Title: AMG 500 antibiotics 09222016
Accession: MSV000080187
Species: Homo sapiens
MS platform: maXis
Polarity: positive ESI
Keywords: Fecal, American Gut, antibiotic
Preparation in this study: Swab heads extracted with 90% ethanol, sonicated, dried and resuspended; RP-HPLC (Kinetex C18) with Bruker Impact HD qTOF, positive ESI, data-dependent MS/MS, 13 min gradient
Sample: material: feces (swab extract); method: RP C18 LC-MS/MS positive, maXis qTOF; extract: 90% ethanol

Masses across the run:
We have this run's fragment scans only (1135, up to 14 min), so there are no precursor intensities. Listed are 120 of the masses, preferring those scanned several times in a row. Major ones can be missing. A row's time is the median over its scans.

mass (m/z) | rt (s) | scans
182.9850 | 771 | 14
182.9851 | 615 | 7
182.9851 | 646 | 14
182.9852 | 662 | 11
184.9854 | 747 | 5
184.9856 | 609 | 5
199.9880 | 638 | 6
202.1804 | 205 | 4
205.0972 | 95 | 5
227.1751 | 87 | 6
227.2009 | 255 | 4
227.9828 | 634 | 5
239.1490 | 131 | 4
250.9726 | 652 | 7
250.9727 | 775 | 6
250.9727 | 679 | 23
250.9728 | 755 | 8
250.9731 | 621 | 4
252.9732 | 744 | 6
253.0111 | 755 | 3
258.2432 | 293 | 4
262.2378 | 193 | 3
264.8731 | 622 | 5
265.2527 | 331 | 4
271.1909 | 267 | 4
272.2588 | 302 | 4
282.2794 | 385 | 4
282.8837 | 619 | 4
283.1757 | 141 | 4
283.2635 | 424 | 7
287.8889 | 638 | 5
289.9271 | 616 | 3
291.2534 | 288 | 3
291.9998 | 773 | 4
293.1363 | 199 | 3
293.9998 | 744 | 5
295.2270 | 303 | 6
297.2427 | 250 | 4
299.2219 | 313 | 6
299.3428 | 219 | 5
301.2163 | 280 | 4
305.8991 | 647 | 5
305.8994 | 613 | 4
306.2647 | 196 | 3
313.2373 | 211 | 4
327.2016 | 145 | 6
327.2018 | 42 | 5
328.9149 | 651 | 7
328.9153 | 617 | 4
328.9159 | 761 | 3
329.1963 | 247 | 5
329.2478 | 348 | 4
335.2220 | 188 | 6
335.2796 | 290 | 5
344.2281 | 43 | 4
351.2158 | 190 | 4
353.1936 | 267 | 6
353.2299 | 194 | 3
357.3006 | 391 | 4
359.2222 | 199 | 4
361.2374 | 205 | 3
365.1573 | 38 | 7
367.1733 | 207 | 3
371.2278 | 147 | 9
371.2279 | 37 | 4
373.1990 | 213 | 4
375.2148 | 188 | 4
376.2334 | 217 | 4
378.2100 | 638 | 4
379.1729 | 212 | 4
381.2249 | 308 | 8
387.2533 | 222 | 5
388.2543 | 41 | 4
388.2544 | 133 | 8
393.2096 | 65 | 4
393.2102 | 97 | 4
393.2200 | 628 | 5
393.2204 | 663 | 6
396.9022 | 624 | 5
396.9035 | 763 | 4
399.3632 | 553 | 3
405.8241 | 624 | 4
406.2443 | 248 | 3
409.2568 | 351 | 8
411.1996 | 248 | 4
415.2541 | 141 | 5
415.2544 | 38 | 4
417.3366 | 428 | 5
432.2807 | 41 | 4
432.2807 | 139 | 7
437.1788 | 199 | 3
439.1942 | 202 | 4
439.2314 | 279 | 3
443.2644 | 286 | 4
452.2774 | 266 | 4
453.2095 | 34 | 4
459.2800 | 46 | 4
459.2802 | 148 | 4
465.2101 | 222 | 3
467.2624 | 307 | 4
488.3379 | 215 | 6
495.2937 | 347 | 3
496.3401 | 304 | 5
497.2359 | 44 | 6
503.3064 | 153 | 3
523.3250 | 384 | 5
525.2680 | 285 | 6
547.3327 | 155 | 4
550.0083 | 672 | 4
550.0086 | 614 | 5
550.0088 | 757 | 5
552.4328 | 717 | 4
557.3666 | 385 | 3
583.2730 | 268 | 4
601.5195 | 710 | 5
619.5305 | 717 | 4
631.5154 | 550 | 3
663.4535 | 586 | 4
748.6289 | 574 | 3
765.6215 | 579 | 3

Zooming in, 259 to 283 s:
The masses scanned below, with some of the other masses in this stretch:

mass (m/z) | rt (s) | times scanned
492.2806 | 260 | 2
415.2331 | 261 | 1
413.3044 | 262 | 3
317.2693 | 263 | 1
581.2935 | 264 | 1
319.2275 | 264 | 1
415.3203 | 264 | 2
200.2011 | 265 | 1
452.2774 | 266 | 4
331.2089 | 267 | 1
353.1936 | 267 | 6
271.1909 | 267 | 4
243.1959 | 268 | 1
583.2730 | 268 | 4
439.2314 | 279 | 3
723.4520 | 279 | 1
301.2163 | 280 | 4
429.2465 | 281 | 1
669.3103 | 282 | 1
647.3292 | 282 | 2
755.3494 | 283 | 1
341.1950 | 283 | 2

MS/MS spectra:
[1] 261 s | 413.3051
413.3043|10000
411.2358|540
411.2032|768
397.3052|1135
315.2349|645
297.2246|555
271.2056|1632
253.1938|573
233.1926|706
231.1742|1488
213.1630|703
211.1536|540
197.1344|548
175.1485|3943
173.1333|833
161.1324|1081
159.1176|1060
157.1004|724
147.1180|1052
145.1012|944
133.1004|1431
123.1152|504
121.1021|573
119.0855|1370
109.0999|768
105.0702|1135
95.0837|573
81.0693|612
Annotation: Composition C27H41O3+; not identified further. Confidence 0.95.
Chance of each structure for C27H40O3 [M+H]+: Testosterone cypionate, CC12CCC(=O)C=C1CCC1C2CCC2(C)C(OC(=O)CCC3CCCC3)CCC12 0.22; CC1COC23OC4CC5C6CCC7CC(=O)CCC7(C)C6CCC5(C)C4C2(C)C3C1 0.08; not listed 0.70
Assigned peaks: 81.0693 C6H9+; 105.0702 C8H9+; 109.0999 C8H13+; 119.0855 C9H11+; 133.1004 C10H13+; 145.1012 C11H13+; 157.1004 C12H13+; 161.1324 C12H17+; 175.1485 C13H19+; 213.1630 C16H21+; 231.1742 C16H23O+; 253.1938 C19H25+; 271.2056 C19H27O+; 413.3043 precursor

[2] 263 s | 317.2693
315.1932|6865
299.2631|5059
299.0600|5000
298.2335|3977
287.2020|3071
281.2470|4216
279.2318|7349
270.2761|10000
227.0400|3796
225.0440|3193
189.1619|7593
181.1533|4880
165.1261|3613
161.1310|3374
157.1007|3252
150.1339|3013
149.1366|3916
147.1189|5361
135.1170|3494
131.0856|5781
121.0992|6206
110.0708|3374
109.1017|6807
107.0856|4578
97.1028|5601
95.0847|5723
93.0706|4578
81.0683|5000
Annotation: Ion formula probably C18H37O4+. Some main peaks are unassigned, so the spectrum may be mixed.

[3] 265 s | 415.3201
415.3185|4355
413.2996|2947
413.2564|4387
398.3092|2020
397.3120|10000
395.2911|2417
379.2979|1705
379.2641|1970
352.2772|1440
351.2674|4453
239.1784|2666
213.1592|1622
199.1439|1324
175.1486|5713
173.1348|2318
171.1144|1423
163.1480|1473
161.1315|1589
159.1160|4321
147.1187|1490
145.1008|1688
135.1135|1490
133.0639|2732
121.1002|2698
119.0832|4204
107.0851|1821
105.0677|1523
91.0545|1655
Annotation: Composition C27H43O3+; not identified further.

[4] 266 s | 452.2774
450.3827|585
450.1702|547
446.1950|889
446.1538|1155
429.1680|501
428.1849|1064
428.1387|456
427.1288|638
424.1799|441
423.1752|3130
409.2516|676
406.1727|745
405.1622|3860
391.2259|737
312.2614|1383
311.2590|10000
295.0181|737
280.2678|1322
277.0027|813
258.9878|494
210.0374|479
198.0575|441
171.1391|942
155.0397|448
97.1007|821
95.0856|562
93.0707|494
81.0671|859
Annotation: Fragments are those of a lysophosphatidylethanolamine. Mass fits LPE 16:1, C21H42NO7P, as [M+H]+.
Assigned peaks: 95.0856 C7H11+; 97.1007 C7H13+

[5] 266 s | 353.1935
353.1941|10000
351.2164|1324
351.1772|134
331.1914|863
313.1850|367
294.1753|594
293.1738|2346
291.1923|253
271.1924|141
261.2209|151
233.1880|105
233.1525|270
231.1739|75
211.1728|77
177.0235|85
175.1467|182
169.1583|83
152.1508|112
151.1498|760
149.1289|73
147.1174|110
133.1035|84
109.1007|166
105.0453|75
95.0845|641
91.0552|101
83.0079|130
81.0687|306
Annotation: Ion formula probably C17H30NaO6+. This scan alone may not settle the call.

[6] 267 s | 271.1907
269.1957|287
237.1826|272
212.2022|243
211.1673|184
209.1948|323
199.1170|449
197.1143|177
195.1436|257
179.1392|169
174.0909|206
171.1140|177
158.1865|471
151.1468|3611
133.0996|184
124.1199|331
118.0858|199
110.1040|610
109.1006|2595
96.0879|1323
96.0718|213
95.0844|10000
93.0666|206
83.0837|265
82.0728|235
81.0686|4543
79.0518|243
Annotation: Likely formula C15H26O4 ([M+H]+, ion C15H27O4+). This scan alone may not settle the call. Confidence 0.85.
Assigned peaks: 95.0844 C7H11+; 109.1006 C8H13+; 151.1468 C11H19+

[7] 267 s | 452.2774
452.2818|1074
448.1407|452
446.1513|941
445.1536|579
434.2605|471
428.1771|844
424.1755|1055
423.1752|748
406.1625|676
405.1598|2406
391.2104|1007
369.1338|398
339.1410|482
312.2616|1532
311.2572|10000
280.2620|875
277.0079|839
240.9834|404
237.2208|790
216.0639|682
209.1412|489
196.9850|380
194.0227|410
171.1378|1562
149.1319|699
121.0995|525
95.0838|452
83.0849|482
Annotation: Fragments are those of a lysophosphatidylethanolamine. Mass fits LPE 16:1, C21H42NO7P, as [M+H]+. The chain is known only by its carbons and double bonds.
Assigned peaks: 83.0849 C6H11+; 149.1319 C11H17+; 171.1378 C10H19O2+; 237.2208 C16H29O+; 280.2620 C18H34NO+; 311.2572 C19H35O3+

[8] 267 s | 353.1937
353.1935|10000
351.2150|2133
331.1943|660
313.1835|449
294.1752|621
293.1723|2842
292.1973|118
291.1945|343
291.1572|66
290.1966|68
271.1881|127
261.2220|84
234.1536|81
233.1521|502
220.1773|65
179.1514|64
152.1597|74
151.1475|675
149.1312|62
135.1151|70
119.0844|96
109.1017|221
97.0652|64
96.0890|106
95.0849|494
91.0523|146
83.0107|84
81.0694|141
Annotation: Ion formula probably C17H30NaO6+. This scan alone may not settle the call. Confidence 0.78.
Assigned peaks: 81.0694 C6H9+; 95.0849 C7H11+; 109.1017 C8H13+; 151.1475 C11H19+; 233.1521 C15H21O2+; 271.1881 C13H28NaO4+; 293.1723 C15H26NaO4+; 353.1935 precursor

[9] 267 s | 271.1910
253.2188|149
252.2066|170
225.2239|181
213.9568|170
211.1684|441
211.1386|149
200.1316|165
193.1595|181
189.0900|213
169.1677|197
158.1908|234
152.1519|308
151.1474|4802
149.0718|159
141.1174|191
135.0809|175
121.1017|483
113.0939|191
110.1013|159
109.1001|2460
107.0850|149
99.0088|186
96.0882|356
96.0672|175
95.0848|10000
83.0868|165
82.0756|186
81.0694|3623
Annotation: Likely formula C15H26O4 ([M+H]+, ion C15H27O4+). Confidence 0.87.
Assigned peaks: 81.0694 C6H9+; 95.0848 C7H11+; 109.1001 C8H13+; 121.1017 C9H13+; 151.1474 C11H19+; 211.1684 C13H23O2+

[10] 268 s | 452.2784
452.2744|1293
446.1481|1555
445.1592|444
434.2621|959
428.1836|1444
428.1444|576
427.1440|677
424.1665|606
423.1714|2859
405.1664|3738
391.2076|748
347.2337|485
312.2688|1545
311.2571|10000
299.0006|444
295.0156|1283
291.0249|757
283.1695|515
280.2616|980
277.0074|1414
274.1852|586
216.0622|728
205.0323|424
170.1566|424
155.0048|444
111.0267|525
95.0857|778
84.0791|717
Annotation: Lipid: LPE 16:1 (C21H42NO7P, [M+H]+). Double-bond position and branching are not determined.
Assigned peaks: 95.0857 C7H11+; 216.0622 C5H15NO6P+; 311.2571 C19H35O3+; 347.2337 C18H36O4P+; 452.2744 precursor

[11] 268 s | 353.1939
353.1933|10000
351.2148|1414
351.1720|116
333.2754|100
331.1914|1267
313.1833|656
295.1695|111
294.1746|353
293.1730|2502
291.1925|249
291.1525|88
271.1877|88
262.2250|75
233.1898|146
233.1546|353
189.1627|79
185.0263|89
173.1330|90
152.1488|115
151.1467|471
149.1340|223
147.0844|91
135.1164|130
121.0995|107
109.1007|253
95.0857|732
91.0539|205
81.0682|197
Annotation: Ion formula probably C17H30NaO6+. This scan alone may not settle the call.

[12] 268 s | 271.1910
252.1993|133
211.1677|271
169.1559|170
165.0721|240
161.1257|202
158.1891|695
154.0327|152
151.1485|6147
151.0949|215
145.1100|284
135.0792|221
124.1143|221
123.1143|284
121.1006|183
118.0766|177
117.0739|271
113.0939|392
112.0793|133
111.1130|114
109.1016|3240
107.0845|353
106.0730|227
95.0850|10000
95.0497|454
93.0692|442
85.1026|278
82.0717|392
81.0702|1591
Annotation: Likely formula C15H26O4 ([M+H]+, ion C15H27O4+). Confidence 0.90.
Chance of each structure for C15H26O4 [M+H]+: [(Z)-2-acetyloxyundec-5-enyl] acetate, CCCCCC=CCCC(COC(C)=O)OC(C)=O 0.08; CC(=O)OCCC1C(C)(C)CCCC1(C)OC(C)=O 0.04; CCCCCC=CCC(CCOC(C)=O)OC(C)=O (in silico) 0.03; not listed 0.85
Assigned peaks: 81.0702 C6H9+; 93.0692 C7H9+; 95.0497 C6H7O+; 95.0850 C7H11+; 109.1016 C8H13+; 151.1485 C11H19+

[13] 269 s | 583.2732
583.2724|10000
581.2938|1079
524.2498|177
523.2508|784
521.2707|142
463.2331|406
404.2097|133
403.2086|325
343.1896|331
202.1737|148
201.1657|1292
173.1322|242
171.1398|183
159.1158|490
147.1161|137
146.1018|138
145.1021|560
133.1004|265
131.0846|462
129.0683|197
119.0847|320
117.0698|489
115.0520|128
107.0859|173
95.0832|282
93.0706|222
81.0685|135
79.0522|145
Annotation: Ion formula probably C27H44NaO12+. This scan alone may not settle the call.

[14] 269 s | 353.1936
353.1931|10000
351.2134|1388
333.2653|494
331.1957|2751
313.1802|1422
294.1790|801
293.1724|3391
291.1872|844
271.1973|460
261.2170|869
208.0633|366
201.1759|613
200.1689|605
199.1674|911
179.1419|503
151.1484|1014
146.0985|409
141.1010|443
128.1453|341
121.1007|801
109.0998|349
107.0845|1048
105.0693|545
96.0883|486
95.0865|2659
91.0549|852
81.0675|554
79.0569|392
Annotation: Ion formula probably C17H30NaO6+.

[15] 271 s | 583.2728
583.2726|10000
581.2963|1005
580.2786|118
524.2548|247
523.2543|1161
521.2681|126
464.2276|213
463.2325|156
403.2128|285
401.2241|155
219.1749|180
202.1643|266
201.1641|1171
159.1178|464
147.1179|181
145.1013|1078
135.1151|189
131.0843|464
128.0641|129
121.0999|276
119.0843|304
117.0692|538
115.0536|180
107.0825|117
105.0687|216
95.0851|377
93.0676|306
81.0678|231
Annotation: Ion formula probably C27H44NaO12+. This scan alone may not settle the call. Confidence 0.78.
Assigned peaks: 95.0851 C7H11+; 105.0687 C8H9+; 115.0536 C9H7+; 117.0692 C9H9+; 119.0843 C9H11+; 121.0999 C9H13+; 131.0843 C10H11+; 145.1013 C11H13+; 201.1641 C15H21+; 463.2325 C25H35O8+; 583.2726 precursor

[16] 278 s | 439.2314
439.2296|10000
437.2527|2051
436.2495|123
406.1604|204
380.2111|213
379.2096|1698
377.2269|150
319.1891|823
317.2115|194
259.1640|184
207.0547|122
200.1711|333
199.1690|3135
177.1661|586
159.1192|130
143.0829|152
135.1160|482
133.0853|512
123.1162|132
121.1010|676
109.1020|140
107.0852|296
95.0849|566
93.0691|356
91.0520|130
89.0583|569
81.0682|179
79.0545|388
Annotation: Likely formula C21H36O8 ([M+Na]+, ion C21H36NaO8+). Confidence 0.94. Likely class: Carboxylic acids and derivatives.
Assigned peaks: 79.0545 C6H7+; 93.0691 C7H9+; 95.0849 C7H11+; 107.0852 C8H11+; 121.1010 C9H13+; 123.1162 C9H15+; 133.0853 C6H13O3+; 135.1160 C10H15+; 199.1690 C12H23O2+; 319.1891 C19H27O4+; 379.2096 C21H31O6+; 439.2296 precursor

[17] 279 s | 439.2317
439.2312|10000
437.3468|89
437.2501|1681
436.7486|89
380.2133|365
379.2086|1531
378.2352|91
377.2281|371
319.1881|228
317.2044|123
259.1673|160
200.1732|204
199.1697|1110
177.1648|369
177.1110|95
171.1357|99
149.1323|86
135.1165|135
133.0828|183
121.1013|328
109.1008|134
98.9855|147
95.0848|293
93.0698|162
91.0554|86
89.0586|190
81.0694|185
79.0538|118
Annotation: Likely formula C21H36O8 ([M+Na]+, ion C21H36NaO8+).

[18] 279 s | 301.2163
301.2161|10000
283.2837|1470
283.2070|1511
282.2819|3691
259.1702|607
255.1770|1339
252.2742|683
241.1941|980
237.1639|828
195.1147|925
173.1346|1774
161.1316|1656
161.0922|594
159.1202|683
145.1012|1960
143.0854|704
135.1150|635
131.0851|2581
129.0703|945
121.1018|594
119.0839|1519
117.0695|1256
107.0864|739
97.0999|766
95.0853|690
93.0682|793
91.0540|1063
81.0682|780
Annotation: Composition C20H29O2+; not identified further.

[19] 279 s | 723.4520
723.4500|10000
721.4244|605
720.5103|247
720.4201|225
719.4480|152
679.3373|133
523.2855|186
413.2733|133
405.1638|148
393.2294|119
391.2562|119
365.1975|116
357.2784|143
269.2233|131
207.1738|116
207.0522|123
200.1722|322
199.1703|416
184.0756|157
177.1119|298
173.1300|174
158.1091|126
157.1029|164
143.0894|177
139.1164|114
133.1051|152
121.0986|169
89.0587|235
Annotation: Ion formula probably C34H68NaO14+. This ion alone may not settle the call.

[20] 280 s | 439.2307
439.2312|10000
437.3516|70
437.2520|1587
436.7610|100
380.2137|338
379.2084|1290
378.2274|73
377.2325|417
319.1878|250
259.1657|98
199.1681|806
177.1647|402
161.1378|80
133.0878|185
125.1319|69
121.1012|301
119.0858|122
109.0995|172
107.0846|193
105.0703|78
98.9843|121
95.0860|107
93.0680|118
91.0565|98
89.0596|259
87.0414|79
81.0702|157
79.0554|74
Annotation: Likely formula C21H36O8 ([M+Na]+, ion C21H36NaO8+).

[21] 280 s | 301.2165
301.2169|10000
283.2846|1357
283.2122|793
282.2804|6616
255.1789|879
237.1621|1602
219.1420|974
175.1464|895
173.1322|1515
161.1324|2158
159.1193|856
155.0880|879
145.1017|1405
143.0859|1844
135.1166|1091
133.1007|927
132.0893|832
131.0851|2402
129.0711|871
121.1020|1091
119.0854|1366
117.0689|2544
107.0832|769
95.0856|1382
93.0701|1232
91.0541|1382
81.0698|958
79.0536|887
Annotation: Composition C20H29O2+; not identified further. Confidence 0.99.
Assigned peaks: 79.0536 C6H7+; 81.0698 C6H9+; 91.0541 C7H7+; 93.0701 C7H9+; 95.0856 C7H11+; 117.0689 C9H9+; 119.0854 C9H11+; 131.0851 C10H11+; 133.1007 C10H13+; 135.1166 C10H15+; 143.0859 C11H11+; 145.1017 C11H13+; 161.1324 C12H17+; 173.1322 C13H17+; 237.1621 C18H21+; 301.2169 precursor

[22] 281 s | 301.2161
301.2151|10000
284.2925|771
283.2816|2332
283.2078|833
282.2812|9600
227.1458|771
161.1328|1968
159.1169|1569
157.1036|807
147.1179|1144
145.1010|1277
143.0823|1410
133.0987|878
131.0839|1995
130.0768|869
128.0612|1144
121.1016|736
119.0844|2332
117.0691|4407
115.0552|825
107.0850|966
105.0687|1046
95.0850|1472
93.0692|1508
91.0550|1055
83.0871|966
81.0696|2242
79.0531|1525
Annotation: Composition C20H29O2+; not identified further. Confidence 1.00.
Chance of each structure for C20H28O2 [M+H]+: Etynodiol, C#CC1(O)CCC2C3CCC4=CC(O)CCC4C3CCC21C 0.07; Norvinisterone, C=CC1(O)CCC2C3CCC4=CC(=O)CCC4C3CCC21C 0.04; Norgesterone, C=CC1(O)CCC2C3CCC4=C(CCC(=O)C4)C3CCC21C 0.03; not listed 0.86
Assigned peaks: 79.0531 C6H7+; 81.0696 C6H9+; 93.0692 C7H9+; 95.0850 C7H11+; 105.0687 C8H9+; 107.0850 C8H11+; 117.0691 C9H9+; 119.0844 C9H11+; 121.1016 C9H13+; 128.0612 C10H8+•; 145.1010 C11H13+; 159.1169 C12H15+; 161.1328 C12H17+; 301.2151 precursor

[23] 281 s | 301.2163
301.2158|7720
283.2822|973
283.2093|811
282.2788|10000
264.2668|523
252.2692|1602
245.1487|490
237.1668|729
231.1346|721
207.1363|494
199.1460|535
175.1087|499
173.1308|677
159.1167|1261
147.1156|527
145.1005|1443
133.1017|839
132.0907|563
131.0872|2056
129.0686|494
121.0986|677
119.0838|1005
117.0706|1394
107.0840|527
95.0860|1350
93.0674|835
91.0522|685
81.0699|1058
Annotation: Composition C20H29O2+; not identified further. Some main peaks are unassigned, so the spectrum may be mixed.

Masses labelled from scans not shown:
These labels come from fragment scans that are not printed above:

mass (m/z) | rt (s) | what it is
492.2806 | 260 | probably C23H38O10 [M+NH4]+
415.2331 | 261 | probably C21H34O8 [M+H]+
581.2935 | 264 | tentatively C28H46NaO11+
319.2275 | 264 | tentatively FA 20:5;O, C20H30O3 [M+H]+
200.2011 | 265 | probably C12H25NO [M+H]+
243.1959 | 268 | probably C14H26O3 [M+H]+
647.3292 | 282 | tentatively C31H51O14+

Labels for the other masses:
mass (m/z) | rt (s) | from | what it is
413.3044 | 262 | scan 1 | C27H41O3+
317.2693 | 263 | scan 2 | tentatively C18H37O4+ (the spectrum may be mixed)
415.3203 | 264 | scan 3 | probably C27H43O3+
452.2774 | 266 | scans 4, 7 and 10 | LPE 16:1, C21H42NO7P [M+H]+
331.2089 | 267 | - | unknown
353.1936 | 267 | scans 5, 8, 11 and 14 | tentatively C17H30NaO6+
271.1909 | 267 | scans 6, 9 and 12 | probably C15H26O4 [M+H]+
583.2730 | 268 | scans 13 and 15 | tentatively C27H44NaO12+
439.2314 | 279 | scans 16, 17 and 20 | probably C21H36O8 [M+Na]+
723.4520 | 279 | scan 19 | tentatively C34H68NaO14+
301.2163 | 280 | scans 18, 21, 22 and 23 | probably C20H29O2+
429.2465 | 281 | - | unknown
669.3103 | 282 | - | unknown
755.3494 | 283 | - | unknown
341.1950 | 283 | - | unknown